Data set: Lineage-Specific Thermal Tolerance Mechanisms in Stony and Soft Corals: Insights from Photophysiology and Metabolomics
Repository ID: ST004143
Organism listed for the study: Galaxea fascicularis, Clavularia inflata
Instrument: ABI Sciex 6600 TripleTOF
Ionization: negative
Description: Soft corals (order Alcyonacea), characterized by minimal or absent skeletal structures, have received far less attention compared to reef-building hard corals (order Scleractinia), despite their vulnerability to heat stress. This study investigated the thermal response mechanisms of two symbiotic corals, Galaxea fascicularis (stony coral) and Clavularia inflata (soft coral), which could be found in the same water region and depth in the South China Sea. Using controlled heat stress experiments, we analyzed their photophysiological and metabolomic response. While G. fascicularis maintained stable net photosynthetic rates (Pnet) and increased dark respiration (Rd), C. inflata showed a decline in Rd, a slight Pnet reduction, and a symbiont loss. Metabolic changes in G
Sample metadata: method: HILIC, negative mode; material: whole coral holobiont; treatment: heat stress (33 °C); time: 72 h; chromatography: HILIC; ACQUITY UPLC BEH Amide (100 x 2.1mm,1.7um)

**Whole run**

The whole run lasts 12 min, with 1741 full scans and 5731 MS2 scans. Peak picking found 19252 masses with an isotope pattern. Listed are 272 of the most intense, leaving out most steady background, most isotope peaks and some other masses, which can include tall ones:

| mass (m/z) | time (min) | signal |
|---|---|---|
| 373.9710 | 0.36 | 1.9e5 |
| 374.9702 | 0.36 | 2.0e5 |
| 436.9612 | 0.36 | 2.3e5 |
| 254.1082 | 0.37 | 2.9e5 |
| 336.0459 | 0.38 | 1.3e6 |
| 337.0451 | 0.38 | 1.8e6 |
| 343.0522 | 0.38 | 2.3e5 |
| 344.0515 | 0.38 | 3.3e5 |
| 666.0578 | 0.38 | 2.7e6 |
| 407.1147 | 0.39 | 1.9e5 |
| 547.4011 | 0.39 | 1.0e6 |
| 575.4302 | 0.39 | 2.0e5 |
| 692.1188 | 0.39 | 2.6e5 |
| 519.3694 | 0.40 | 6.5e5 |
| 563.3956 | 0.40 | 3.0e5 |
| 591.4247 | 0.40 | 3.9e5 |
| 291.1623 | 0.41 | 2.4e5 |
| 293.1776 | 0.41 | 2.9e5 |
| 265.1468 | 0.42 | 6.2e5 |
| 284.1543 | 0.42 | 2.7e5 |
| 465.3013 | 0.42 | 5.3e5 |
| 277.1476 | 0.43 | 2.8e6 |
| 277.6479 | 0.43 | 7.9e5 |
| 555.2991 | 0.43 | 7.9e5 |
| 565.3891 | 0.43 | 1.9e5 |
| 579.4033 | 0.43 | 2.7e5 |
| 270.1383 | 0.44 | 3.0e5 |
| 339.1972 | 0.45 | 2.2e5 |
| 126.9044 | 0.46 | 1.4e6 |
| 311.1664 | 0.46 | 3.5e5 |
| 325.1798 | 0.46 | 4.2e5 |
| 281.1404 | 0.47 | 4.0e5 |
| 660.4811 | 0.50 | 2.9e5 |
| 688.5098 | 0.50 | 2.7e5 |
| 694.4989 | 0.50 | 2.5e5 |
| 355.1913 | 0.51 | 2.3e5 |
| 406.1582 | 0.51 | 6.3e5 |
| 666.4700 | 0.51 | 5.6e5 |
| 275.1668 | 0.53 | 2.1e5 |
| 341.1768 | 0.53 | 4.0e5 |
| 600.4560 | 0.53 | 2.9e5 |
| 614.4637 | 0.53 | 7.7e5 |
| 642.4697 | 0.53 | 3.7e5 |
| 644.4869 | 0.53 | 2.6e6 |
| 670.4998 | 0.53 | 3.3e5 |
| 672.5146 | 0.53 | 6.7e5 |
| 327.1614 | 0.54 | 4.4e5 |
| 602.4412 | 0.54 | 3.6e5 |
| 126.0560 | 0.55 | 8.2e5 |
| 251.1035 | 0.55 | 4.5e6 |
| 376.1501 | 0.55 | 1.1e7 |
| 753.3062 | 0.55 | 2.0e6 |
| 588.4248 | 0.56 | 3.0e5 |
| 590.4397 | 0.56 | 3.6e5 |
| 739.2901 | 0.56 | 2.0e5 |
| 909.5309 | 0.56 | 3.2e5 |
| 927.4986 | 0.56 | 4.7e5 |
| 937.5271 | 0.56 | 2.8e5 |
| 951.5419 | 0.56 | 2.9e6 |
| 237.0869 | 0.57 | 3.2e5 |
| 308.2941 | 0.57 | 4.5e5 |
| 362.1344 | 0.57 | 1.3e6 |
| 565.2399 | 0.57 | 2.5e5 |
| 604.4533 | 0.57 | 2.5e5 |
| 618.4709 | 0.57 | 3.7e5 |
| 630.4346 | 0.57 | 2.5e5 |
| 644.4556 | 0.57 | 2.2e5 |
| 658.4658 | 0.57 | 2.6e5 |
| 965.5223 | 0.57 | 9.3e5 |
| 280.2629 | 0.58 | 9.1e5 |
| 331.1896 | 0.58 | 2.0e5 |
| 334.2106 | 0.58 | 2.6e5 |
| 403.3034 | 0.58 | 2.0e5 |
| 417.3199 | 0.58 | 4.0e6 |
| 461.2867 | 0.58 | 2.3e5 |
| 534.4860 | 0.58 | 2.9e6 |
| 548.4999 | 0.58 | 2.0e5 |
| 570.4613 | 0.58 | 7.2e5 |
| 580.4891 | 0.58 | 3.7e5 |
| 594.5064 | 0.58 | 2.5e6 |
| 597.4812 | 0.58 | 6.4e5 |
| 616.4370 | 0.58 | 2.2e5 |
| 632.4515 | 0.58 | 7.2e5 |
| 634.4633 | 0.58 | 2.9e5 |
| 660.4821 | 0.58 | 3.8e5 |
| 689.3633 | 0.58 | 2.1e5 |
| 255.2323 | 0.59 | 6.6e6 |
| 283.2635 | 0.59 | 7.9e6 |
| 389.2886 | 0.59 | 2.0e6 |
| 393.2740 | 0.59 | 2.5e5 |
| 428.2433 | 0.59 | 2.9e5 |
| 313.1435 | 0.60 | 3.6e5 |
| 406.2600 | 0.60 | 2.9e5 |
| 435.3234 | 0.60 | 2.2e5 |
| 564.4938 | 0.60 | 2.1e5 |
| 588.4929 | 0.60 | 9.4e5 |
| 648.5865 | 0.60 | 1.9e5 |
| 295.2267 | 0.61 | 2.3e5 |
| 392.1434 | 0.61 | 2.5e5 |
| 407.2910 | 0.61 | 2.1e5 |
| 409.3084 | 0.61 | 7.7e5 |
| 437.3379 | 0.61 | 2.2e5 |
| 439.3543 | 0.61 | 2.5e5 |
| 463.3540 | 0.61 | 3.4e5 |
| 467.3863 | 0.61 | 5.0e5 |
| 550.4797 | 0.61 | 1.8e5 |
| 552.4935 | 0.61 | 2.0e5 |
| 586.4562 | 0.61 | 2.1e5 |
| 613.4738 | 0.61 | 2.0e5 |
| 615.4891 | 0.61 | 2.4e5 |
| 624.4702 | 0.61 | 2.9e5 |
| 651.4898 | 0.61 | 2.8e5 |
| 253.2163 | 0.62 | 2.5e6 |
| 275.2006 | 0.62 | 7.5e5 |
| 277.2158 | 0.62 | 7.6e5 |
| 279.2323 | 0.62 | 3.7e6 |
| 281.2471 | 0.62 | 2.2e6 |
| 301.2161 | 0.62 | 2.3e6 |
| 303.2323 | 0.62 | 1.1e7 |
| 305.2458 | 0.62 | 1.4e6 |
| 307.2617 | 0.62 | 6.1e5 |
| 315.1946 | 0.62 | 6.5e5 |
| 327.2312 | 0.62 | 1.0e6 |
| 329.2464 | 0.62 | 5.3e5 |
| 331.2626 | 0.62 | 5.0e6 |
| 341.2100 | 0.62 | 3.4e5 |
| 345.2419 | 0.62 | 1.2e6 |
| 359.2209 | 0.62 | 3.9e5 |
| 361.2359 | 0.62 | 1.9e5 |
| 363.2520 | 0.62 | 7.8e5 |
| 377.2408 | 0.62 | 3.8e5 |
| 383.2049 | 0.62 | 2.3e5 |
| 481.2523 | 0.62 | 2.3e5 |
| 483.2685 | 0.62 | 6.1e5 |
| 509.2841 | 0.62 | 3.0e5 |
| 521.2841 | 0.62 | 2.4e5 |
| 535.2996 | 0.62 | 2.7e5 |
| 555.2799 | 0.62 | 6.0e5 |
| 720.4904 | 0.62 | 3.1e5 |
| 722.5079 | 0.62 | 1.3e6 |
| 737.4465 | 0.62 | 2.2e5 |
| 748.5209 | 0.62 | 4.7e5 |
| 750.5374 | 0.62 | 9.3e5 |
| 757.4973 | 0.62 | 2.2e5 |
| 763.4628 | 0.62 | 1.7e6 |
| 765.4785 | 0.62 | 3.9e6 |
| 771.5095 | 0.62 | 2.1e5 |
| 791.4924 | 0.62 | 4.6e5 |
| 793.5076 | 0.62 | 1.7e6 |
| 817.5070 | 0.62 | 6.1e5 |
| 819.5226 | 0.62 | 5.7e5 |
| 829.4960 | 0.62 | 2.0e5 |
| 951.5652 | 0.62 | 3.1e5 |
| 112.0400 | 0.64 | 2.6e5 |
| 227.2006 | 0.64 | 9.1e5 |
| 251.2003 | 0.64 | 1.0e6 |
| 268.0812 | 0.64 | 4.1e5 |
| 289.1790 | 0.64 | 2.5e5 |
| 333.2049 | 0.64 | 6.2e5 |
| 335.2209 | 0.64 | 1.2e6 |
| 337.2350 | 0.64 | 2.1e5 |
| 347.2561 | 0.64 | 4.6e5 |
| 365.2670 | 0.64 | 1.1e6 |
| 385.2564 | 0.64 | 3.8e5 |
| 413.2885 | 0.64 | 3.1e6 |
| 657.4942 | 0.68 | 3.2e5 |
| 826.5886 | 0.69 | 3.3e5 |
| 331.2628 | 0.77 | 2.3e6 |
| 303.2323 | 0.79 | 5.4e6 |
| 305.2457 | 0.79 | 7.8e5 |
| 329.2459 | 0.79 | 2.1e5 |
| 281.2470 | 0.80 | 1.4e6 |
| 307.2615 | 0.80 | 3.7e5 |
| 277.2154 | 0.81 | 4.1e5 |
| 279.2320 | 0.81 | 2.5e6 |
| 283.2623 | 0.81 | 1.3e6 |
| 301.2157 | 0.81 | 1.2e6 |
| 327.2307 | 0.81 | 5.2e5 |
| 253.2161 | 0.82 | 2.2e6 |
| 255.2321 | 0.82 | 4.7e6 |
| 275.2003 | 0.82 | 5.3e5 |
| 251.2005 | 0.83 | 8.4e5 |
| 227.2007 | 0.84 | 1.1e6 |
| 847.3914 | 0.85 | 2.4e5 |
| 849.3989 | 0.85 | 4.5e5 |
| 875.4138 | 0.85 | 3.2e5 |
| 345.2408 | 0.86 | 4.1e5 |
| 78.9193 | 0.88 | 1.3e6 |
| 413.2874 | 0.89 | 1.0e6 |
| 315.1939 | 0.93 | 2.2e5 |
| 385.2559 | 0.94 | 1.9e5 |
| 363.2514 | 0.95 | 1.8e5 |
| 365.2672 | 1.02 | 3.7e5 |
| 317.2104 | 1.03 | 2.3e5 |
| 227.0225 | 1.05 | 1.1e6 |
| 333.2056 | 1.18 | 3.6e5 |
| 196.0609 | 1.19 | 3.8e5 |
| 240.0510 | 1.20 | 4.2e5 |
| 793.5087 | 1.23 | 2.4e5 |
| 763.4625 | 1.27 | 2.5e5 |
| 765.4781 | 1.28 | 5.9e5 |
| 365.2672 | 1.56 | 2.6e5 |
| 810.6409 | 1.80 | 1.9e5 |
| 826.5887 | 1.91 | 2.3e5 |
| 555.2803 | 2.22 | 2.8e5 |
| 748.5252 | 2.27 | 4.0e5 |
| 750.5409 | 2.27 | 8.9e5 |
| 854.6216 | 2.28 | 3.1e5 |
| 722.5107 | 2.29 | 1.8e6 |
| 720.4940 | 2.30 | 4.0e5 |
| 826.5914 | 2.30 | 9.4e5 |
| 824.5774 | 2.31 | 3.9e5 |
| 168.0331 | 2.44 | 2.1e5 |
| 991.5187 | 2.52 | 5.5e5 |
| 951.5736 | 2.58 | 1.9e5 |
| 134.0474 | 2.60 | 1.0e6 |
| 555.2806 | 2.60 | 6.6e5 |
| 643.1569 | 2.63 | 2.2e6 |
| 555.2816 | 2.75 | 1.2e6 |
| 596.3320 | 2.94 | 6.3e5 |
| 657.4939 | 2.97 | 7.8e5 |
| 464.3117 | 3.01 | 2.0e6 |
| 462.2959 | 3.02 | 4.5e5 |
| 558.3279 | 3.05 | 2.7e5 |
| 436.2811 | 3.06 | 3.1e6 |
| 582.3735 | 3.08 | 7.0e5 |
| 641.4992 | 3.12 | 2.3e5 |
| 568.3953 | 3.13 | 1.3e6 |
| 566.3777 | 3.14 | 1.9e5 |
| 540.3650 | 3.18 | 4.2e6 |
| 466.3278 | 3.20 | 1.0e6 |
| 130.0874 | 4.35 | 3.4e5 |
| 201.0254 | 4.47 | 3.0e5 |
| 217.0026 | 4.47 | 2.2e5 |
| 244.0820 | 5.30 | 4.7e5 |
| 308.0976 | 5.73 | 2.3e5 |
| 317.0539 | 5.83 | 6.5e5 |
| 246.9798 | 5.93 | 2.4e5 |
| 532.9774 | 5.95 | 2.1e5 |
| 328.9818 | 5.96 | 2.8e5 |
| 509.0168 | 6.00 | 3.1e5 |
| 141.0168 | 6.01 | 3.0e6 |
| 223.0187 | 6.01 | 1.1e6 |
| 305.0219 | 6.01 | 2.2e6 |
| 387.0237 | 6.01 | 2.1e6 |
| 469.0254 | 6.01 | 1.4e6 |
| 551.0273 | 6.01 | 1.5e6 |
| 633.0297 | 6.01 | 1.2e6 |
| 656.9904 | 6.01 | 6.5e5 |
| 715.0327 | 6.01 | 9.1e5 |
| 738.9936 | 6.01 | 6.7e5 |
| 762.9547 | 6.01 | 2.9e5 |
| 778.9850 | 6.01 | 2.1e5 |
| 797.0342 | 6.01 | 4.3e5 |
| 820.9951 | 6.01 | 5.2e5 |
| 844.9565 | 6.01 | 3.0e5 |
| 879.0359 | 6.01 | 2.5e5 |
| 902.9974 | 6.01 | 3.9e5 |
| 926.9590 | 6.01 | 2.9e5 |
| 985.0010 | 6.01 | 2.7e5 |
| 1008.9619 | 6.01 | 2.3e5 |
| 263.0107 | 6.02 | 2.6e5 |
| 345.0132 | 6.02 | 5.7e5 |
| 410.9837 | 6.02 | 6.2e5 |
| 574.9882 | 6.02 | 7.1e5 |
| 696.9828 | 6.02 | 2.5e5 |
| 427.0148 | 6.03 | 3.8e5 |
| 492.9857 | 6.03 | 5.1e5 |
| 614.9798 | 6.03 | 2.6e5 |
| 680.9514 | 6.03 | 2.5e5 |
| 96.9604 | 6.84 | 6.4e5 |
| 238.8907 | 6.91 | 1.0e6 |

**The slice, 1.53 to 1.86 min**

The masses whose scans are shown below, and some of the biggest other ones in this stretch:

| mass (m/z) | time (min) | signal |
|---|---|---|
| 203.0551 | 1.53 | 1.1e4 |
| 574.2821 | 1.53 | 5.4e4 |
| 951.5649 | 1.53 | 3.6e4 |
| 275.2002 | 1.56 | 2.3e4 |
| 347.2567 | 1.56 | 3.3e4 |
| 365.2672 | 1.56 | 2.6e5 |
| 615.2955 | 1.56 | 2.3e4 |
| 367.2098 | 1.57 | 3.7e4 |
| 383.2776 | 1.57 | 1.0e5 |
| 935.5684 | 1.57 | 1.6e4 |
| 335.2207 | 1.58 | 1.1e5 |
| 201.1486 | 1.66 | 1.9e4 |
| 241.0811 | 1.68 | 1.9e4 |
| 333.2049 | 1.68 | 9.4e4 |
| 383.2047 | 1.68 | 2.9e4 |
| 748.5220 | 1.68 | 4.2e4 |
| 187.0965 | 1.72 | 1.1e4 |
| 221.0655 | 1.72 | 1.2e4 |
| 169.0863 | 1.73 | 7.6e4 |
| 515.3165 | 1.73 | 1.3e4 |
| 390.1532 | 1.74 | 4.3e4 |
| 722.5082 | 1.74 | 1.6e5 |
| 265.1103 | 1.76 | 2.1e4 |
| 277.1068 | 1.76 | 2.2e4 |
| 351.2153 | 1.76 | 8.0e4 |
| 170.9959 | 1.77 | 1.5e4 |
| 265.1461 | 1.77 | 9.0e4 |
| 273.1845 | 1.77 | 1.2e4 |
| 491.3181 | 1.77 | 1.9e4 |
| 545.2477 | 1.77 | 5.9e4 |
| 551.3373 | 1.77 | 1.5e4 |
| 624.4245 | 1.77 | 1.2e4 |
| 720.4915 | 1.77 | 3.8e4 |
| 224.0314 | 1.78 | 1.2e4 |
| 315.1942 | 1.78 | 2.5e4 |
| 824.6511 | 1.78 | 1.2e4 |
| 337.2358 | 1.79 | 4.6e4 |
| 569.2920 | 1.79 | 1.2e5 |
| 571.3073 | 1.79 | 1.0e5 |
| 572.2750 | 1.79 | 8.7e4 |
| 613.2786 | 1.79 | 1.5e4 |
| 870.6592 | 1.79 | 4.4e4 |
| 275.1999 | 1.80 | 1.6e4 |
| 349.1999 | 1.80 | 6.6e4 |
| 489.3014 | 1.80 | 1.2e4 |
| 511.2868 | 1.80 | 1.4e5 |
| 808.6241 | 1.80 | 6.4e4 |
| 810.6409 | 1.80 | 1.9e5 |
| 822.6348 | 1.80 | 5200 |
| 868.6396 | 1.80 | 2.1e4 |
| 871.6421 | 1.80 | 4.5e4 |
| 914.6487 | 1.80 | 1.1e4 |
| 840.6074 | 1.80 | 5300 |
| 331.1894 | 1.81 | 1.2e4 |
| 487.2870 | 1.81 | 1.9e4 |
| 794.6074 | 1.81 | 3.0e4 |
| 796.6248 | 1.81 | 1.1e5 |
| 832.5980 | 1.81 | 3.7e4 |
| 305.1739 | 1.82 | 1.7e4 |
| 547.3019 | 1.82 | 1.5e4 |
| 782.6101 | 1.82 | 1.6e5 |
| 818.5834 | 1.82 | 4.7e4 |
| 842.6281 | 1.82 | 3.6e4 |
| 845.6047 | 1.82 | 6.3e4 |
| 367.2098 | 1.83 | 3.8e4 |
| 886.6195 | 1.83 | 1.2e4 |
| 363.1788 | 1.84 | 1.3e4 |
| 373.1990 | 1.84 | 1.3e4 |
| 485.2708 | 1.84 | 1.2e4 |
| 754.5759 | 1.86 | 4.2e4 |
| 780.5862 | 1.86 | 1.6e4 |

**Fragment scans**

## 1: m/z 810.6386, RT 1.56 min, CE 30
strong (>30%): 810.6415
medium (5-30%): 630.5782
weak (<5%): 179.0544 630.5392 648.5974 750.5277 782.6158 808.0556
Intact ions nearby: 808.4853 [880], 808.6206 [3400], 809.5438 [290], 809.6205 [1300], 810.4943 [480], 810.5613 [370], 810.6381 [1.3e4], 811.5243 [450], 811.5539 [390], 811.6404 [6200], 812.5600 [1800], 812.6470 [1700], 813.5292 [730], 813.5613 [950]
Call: Lipid HexCer 41:2;O3 (C47H89NO9, [M-H]-); chains and positions are not fixed.

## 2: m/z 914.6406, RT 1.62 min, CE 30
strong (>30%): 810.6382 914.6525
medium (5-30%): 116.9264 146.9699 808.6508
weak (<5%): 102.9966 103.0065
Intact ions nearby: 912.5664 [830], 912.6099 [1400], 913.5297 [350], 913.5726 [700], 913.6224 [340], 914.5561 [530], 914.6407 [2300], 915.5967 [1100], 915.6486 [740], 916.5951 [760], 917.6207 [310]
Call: Tentative composition C50H93NO11P-. This ion alone may not settle the call.

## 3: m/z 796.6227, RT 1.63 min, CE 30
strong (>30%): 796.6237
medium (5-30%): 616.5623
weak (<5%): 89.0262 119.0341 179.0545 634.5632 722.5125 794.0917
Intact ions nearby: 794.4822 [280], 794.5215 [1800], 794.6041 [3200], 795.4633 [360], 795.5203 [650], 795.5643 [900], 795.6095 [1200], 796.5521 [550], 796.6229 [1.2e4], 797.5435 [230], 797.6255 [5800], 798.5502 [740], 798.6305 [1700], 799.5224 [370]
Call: Mass differences fit C6H12O6 to 616.5623. C46H86NO9-; most likely C46H87NO9 as [M-H]-. No structure assigned. Likely class: Sphingolipids. A better scan would help confirm this.

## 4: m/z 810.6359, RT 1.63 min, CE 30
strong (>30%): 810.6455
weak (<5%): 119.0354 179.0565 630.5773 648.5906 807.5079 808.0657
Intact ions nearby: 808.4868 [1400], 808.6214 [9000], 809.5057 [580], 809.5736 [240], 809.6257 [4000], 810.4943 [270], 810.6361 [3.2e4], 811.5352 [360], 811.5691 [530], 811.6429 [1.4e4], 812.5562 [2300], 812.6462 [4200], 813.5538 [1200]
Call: Mass differences fit C6H10O5 to 648.5906, C6H12O6 to 630.5773. Likely the lipid HexCer 41:2;O3 (C47H89NO9, [M-H]-).

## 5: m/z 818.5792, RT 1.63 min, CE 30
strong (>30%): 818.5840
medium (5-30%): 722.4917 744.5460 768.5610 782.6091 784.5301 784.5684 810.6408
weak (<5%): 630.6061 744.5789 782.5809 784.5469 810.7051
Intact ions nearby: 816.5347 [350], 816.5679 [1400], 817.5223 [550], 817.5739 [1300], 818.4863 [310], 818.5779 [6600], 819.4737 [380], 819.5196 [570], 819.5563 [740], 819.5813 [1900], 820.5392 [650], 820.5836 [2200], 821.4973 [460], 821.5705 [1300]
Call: Mass differences fit HCl to 782.6091, C2H2O3 to 744.5789. Tentative composition C45H85ClNO9-. This ion alone may not settle the call.

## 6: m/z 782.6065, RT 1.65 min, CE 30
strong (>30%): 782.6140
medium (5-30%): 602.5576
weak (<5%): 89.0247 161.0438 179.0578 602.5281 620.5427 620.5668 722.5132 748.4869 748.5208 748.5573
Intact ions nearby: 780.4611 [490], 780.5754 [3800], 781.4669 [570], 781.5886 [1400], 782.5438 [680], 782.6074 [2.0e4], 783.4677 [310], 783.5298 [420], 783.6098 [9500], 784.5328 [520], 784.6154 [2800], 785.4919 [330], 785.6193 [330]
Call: Appears at about the same time as scan 1, which has this ion among its fragments, so it may be a piece formed before the scan. From this scan alone: Tentative composition C45H84NO9-.

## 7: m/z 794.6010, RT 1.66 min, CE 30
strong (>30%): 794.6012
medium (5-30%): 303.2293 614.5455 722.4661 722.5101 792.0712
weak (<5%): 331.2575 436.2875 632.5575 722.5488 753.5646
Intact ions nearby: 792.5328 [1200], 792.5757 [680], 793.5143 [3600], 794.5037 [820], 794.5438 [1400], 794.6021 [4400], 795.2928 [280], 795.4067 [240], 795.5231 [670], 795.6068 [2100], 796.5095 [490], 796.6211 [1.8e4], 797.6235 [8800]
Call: Mass differences fit C6H12O6 to 614.5455. Likely the lipid PC O-38:4 (C46H86NO7P, [M-H]-). This ion alone may not settle the call.

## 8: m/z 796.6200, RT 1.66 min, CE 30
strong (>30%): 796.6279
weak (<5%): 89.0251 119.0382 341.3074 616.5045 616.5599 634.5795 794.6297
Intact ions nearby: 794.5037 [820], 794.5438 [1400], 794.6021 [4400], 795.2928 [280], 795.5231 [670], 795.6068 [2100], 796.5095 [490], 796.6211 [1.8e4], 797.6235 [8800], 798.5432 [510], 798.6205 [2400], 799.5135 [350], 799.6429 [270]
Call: Mass differences fit C6H12O6 to 616.5599. Likely the lipid HexCer 40:2;O3 (C46H87NO9, [M-H]-). A better scan would help confirm this.

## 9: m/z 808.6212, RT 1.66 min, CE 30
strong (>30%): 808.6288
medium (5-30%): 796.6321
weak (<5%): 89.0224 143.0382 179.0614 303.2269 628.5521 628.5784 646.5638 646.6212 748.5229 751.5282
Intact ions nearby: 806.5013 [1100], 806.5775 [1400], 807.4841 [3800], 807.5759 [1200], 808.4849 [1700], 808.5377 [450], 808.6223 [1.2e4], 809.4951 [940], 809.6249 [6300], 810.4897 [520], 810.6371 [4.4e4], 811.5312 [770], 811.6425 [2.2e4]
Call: C47H86NO9-; most likely C47H87NO9 as [M-H]-. No structure assigned. Likely class: Sphingolipids. A better scan would help confirm this.

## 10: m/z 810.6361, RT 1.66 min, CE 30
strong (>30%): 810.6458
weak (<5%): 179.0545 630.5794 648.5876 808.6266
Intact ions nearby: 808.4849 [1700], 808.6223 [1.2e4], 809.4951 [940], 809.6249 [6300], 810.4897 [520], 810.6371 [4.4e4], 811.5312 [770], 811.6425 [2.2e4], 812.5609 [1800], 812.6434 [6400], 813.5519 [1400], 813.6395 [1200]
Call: Lipid HexCer 41:2;O3 (C47H89NO9, [M-H]-); chains and positions are not fixed.

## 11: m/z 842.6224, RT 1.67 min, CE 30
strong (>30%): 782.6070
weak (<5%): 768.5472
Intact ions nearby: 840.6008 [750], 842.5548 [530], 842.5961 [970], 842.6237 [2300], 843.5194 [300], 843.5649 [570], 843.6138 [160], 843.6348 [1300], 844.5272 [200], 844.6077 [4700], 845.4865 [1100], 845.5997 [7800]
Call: Comes out with scan 8, and the two masses fit one molecule, C46H87NO9, as [M-H]- there and [M+HCOO]- here. That would make the ion C47H88NO11-.

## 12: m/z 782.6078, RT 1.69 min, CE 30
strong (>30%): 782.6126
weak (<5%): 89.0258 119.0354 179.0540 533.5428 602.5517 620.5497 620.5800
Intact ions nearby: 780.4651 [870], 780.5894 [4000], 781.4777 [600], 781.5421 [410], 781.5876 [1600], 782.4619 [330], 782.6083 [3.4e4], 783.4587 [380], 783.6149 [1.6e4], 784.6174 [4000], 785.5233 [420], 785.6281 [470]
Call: Elutes with scan 1, whose fragments include this mass, so it may be a piece broken off in the ion source. From this scan alone: Lipid HexCer 39:2;O3 (C45H85NO9, [M-H]-); chains and positions are not fixed.

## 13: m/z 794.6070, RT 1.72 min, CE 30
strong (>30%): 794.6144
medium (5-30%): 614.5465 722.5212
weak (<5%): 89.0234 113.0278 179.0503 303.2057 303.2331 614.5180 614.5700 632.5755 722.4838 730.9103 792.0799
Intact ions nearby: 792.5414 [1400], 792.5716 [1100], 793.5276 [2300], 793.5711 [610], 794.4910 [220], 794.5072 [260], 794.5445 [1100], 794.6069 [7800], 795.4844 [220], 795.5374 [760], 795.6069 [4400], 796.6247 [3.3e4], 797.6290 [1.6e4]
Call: Mass differences fit C6H12O6 to 614.5465. Likely the lipid HexCer 40:3;O3 (C46H85NO9, [M-H]-). A better scan would help confirm this.

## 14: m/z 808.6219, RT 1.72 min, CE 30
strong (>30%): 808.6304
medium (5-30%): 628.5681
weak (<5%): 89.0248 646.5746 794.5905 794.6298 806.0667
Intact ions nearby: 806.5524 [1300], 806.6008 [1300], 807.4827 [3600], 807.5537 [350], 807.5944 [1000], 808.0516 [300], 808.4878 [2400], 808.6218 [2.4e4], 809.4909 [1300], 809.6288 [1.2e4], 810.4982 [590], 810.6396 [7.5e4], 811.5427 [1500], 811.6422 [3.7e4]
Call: C47H86NO9-; most likely C47H87NO9 as [M-H]-. No structure assigned. Likely class: Sphingolipids.

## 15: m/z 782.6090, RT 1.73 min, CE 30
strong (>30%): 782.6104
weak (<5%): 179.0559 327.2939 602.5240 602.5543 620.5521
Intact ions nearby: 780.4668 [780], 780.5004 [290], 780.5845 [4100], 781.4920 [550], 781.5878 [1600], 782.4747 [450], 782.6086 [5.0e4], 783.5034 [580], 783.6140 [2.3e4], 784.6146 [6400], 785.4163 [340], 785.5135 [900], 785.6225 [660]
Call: Appears at about the same time as scan 1, which has this ion among its fragments, so it may be a piece broken off in the ion source. Without that clue: Lipid HexCer 39:2;O3 (C45H85NO9, [M-H]-); chains and positions are not fixed.

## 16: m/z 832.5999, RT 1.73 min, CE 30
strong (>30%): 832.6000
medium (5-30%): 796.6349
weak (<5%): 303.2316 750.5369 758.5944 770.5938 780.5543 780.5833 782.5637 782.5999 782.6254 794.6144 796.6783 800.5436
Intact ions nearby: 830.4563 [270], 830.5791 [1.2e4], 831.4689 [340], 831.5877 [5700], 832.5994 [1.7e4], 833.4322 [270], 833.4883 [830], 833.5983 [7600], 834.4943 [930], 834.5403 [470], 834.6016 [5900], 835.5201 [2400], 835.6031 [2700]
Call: Comes out with scan 8, and together they fit one molecule, C46H87NO9, as [M-H]- there and [M+Cl]- here. Likely the lipid HexCer 40:2;O3 (C46H87NO9, [M+Cl]-). This ion alone may not settle the call.

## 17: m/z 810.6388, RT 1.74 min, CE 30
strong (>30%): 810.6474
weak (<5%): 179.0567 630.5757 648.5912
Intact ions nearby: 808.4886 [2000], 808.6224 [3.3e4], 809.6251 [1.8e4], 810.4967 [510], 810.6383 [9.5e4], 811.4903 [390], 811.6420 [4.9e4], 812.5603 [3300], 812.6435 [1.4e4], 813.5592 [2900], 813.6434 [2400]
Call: Lipid HexCer 41:2;O3 (C47H89NO9, [M-H]-); chains and positions are not fixed.

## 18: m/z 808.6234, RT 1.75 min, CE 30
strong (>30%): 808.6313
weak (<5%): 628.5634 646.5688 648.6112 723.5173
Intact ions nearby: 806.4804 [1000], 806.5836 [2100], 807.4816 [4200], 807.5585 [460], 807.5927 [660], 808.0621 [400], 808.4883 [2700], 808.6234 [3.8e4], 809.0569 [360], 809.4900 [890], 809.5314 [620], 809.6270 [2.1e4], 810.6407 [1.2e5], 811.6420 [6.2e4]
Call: Mass differences fit C6H10O5 to 646.5688, C6H12O6 to 628.5634. C47H86NO9-; most likely C47H87NO9 as [M-H]-. No structure assigned.

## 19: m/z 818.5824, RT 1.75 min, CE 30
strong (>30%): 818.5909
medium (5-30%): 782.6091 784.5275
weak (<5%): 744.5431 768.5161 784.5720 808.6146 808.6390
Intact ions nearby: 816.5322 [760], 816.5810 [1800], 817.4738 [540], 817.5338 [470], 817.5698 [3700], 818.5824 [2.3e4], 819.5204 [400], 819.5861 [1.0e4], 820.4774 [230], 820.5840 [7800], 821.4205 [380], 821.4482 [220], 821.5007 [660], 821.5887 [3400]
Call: Lipid HexCer 39:2;O3 (C45H85NO9, [M+Cl]-); chains and positions are not fixed. This ion alone may not settle the call.

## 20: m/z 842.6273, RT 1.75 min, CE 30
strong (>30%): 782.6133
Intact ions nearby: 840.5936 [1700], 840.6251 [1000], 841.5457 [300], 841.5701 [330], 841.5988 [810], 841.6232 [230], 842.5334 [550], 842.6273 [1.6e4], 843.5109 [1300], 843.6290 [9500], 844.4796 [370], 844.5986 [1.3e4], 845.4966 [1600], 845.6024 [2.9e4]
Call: Appears at about the same time as scan 8, and the two masses fit one molecule, C46H87NO9, as [M-H]- there and [M+HCOO]- here. That would make the ion C47H88NO11-.

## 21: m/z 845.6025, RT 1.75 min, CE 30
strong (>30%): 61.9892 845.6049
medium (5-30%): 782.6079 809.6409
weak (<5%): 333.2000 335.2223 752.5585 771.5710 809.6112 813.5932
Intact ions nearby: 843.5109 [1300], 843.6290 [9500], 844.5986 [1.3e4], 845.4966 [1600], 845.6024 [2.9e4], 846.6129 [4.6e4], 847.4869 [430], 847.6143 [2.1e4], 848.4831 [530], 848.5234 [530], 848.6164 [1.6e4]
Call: Elutes with scan 19, and the two masses fit one molecule, C45H85NO9, as [M+Cl]- there and [M+NO3]- here. From this scan alone: Tentative composition C46H87NO10P-. What was isolated is the M+1 isotope of that ion.

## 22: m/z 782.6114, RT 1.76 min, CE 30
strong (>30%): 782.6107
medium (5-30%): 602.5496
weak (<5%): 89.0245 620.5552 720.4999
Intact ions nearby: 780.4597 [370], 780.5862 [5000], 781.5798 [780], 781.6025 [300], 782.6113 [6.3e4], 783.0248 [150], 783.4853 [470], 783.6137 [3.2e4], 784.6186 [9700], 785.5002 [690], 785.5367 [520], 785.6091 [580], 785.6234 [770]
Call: Comes out with scan 1, which has this ion among its fragments, so it may be a piece formed before the scan. From this scan alone: Lipid HexCer 39:2;O3 (C45H85NO9, [M-H]-); chains and positions are not fixed.

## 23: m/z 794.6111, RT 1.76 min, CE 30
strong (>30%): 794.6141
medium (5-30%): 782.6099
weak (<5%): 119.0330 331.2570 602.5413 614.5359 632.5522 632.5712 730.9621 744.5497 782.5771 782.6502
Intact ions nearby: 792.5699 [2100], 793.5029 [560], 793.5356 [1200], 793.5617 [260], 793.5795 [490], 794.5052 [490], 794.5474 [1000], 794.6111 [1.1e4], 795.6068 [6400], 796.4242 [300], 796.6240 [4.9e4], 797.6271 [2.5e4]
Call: C46H84NO9-; most likely C46H85NO9 as [M-H]-. No structure assigned.

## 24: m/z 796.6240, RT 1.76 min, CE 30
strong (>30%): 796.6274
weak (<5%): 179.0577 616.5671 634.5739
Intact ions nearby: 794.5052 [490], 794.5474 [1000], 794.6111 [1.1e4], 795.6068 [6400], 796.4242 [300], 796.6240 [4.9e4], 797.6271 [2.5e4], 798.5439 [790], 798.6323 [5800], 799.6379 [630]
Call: Mass differences fit C6H10O5 to 634.5739, C6H12O6 to 616.5671. C46H86NO9-; most likely C46H87NO9 as [M-H]-. No structure assigned. Likely class: Sphingolipids. A better scan would help confirm this.

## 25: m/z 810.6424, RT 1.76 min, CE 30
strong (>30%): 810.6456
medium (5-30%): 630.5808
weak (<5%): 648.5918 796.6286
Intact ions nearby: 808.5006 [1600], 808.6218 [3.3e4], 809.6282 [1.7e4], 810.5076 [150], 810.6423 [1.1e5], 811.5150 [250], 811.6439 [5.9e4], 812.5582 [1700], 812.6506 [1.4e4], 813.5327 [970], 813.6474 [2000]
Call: Mass differences fit C6H10O5 to 648.5918, C6H12O6 to 630.5808. C47H88NO9-; most likely C47H89NO9 as [M-H]-. No structure assigned. Likely class: Sphingolipids.

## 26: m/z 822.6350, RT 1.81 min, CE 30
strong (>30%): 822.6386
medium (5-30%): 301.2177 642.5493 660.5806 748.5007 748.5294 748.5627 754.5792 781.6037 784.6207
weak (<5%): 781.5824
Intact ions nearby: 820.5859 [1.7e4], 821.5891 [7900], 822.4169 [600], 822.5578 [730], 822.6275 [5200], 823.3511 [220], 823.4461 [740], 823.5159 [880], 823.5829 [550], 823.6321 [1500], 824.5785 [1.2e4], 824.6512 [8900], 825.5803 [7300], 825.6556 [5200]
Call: Mass differences fit C5H8 to 754.5792, C6H10O5 to 660.5806. Tentative composition C48H88NO9-. A better scan would help confirm this.

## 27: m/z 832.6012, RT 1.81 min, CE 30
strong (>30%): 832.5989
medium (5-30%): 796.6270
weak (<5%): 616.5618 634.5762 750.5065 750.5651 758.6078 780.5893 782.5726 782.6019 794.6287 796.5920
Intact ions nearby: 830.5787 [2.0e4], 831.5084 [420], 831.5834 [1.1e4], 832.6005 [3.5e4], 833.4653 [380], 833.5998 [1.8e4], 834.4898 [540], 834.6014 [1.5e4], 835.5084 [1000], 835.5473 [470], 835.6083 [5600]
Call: Elutes with scan 8, and together they fit one molecule, C46H87NO9, as [M-H]- there and [M+Cl]- here. Lipid HexCer 40:2;O3 (C46H87NO9, [M+Cl]-); chains and positions are not fixed. This ion alone may not settle the call.

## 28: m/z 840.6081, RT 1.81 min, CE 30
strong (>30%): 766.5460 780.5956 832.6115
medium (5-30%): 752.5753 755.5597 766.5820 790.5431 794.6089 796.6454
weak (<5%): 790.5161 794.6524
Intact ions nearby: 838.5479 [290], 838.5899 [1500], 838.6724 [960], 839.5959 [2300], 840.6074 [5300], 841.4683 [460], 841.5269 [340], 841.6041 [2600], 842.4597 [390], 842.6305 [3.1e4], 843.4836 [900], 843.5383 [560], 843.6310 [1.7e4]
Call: Mass differences fit CH2O2 to 794.6089. Tentative composition C47H87NO9P-.

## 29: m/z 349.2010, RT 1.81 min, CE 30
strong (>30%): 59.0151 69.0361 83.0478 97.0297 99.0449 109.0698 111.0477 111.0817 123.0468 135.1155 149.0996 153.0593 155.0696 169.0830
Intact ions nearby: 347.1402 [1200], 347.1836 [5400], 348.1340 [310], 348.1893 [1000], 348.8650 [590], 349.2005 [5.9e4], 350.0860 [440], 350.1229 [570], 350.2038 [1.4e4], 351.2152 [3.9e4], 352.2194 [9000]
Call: Composition C20H29O5-; not identified further. Much of the strong signal is not assigned to this ion.

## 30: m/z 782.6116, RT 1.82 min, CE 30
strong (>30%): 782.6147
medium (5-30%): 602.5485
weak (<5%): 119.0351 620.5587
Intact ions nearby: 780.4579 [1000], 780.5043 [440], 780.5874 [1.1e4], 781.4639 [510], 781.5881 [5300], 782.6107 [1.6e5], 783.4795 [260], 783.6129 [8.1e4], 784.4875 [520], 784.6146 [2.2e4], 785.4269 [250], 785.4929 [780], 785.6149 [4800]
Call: This mass peaks at the same time as that of scan 1, which has this ion among its fragments, so it may be a piece formed before the scan. Without that clue: Lipid HexCer 39:2;O3 (C45H85NO9, [M-H]-); chains and positions are not fixed.

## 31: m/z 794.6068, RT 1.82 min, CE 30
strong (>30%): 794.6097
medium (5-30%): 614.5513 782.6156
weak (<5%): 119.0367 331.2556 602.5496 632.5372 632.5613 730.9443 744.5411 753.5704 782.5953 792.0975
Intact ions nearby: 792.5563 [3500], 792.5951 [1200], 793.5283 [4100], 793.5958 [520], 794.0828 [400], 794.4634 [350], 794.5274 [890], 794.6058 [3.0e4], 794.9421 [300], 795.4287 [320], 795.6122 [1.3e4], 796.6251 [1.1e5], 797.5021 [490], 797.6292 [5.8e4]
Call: Mass differences fit C6H10O5 to 632.5613, C6H12O6 to 614.5513. A weak lead: HexCer 40:3;O3, C46H85NO9, [M-H]-. A better scan would help confirm this.

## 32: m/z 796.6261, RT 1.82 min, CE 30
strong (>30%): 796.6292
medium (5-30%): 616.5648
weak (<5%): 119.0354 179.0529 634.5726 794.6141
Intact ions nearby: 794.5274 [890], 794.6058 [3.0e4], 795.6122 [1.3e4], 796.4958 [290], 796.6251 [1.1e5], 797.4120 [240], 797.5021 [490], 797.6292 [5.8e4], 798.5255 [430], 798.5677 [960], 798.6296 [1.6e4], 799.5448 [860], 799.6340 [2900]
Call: Appears at about the same time as scan 25, which has this ion among its fragments, so it may be a piece broken off in the ion source. Going by this scan only: C46H86NO9-; most likely C46H87NO9 as [M-H]-. No structure assigned. Likely class: Sphingolipids.

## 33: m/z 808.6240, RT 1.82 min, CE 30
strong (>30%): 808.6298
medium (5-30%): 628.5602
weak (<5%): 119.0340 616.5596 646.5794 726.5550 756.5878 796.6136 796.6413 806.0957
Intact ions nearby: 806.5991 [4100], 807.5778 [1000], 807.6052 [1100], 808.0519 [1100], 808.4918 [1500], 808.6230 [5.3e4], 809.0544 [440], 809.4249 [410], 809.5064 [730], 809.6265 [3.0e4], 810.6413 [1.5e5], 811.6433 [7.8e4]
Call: Mass differences fit C6H10O5 to 646.5794, C6H12O6 to 628.5602. C47H86NO9-; most likely C47H87NO9 as [M-H]-. No structure assigned. Likely class: Sphingolipids. A better scan would help confirm this.

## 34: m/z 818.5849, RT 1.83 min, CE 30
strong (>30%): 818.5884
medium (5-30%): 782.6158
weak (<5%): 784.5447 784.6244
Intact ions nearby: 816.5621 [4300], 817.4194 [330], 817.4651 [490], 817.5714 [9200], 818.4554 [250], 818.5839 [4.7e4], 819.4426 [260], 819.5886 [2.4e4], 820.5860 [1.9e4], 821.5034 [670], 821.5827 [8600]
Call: Lipid HexCer 39:2;O3 (C45H85NO9, [M+Cl]-); chains and positions are not fixed. This ion alone may not settle the call.

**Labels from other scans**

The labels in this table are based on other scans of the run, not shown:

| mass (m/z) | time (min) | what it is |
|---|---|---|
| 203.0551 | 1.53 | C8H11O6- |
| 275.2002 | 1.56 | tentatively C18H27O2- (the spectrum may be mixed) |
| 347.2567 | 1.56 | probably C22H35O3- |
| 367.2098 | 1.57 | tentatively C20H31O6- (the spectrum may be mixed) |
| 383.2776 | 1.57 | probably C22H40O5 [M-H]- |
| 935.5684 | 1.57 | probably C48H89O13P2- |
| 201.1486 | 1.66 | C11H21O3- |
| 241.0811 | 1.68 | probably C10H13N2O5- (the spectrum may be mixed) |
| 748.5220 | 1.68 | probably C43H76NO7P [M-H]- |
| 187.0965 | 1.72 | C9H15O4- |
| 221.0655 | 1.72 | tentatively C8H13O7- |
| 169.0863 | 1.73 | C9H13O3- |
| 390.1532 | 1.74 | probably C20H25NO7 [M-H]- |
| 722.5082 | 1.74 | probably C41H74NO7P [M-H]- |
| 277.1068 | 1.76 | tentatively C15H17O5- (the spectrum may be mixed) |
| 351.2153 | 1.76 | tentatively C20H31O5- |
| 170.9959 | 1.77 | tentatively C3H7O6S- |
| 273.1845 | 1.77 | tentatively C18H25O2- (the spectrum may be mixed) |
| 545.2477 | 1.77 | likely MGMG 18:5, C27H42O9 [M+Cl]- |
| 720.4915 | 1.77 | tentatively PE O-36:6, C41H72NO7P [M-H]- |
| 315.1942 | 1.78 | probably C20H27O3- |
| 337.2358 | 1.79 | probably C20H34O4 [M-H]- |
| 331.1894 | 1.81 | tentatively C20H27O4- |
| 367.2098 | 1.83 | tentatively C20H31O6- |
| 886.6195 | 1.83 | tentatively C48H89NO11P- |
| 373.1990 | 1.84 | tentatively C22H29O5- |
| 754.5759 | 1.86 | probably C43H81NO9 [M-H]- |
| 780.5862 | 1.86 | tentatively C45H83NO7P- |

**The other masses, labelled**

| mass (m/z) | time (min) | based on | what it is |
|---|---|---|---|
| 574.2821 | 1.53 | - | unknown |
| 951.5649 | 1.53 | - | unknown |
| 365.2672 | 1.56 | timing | probably [M-H-H2O]- of the molecule that gives 383.2776 (C22H40O5) |
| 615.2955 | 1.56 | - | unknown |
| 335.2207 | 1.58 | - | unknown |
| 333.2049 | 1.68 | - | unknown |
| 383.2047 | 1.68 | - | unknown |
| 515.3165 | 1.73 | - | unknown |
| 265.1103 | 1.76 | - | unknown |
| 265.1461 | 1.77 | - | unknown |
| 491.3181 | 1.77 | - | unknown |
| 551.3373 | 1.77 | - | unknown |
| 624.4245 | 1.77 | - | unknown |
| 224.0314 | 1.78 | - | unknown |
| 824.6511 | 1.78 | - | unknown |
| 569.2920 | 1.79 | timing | probably [M+CH3COO]- of the molecule that gives 545.2477 (likely MGMG 18:5) |
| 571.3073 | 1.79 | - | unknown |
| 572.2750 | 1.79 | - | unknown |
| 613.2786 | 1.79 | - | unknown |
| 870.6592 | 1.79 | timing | probably [M+CH3COO]- of the molecule that gives 810.6409 (HexCer 41:2;O3) |
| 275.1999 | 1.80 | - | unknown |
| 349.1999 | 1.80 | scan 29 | probably C20H29O5- (the spectrum may be mixed) |
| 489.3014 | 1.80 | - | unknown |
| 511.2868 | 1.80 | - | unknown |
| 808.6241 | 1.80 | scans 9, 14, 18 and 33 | probably C47H87NO9 [M-H]- |
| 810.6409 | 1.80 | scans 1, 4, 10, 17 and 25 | HexCer 41:2;O3, C47H89NO9 [M-H]- |
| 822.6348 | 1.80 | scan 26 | tentatively C48H88NO9- |
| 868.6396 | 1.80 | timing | probably [M+CH3COO]- of the molecule that gives 808.6241 (C47H87NO9) |
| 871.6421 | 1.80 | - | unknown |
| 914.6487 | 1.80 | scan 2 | tentatively C50H93NO11P- |
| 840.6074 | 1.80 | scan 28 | tentatively C47H87NO9P- |
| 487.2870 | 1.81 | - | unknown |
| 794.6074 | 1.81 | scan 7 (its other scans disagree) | likely PC O-38:4, C46H86NO7P [M-H]- |
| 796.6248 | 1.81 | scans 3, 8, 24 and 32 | likely HexCer 40:2;O3, C46H87NO9 [M-H]- |
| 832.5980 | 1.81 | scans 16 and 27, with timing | probably [M+Cl]- of the molecule that gives 796.6248 (likely HexCer 40:2;O3) |
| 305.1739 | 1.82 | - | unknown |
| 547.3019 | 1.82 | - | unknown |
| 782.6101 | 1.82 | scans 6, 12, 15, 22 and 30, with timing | HexCer 39:2;O3, C45H85NO9 [M-H]-, though it may just be an in-source fragment of the molecule that gives 810.6409 (HexCer 41:2;O3) |
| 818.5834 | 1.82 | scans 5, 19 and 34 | likely HexCer 39:2;O3, C45H85NO9 [M+Cl]- |
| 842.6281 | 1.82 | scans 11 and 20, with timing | probably [M+HCOO]- of the molecule that gives 796.6248 (likely HexCer 40:2;O3) |
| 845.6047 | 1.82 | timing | probably [M+NO3]- of the molecule that gives 818.5834 (likely HexCer 39:2;O3) |
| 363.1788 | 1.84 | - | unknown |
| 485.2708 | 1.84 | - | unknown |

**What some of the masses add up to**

- At 1.57 min, 2 masses probably come from one molecule, C22H40O5: 383.2776 [M-H]- and 365.2672 [M-H-H2O]-.
- At 1.77 min, 2 masses probably come from one molecule, likely MGMG 18:5 (C27H42O9): 545.2477 [M+Cl]- and 569.2920 [M+CH3COO]-.
- At 1.80 min, 2 masses probably come from one molecule, HexCer 41:2;O3 (C47H89NO9): 810.6409 [M-H]- and 870.6592 [M+CH3COO]-.
- At 1.80 min, 2 masses probably come from one molecule, C47H87NO9: 808.6241 [M-H]- and 868.6396 [M+CH3COO]-.
- At 1.81 min, 3 masses probably come from one molecule, likely HexCer 40:2;O3 (C46H87NO9): 796.6248 [M-H]-, 842.6281 [M+HCOO]- and 832.5980 [M+Cl]-.
- At 1.82 min, 2 masses probably come from one molecule, likely HexCer 39:2;O3 (C45H85NO9): 818.5834 [M+Cl]- and 845.6047 [M+NO3]-.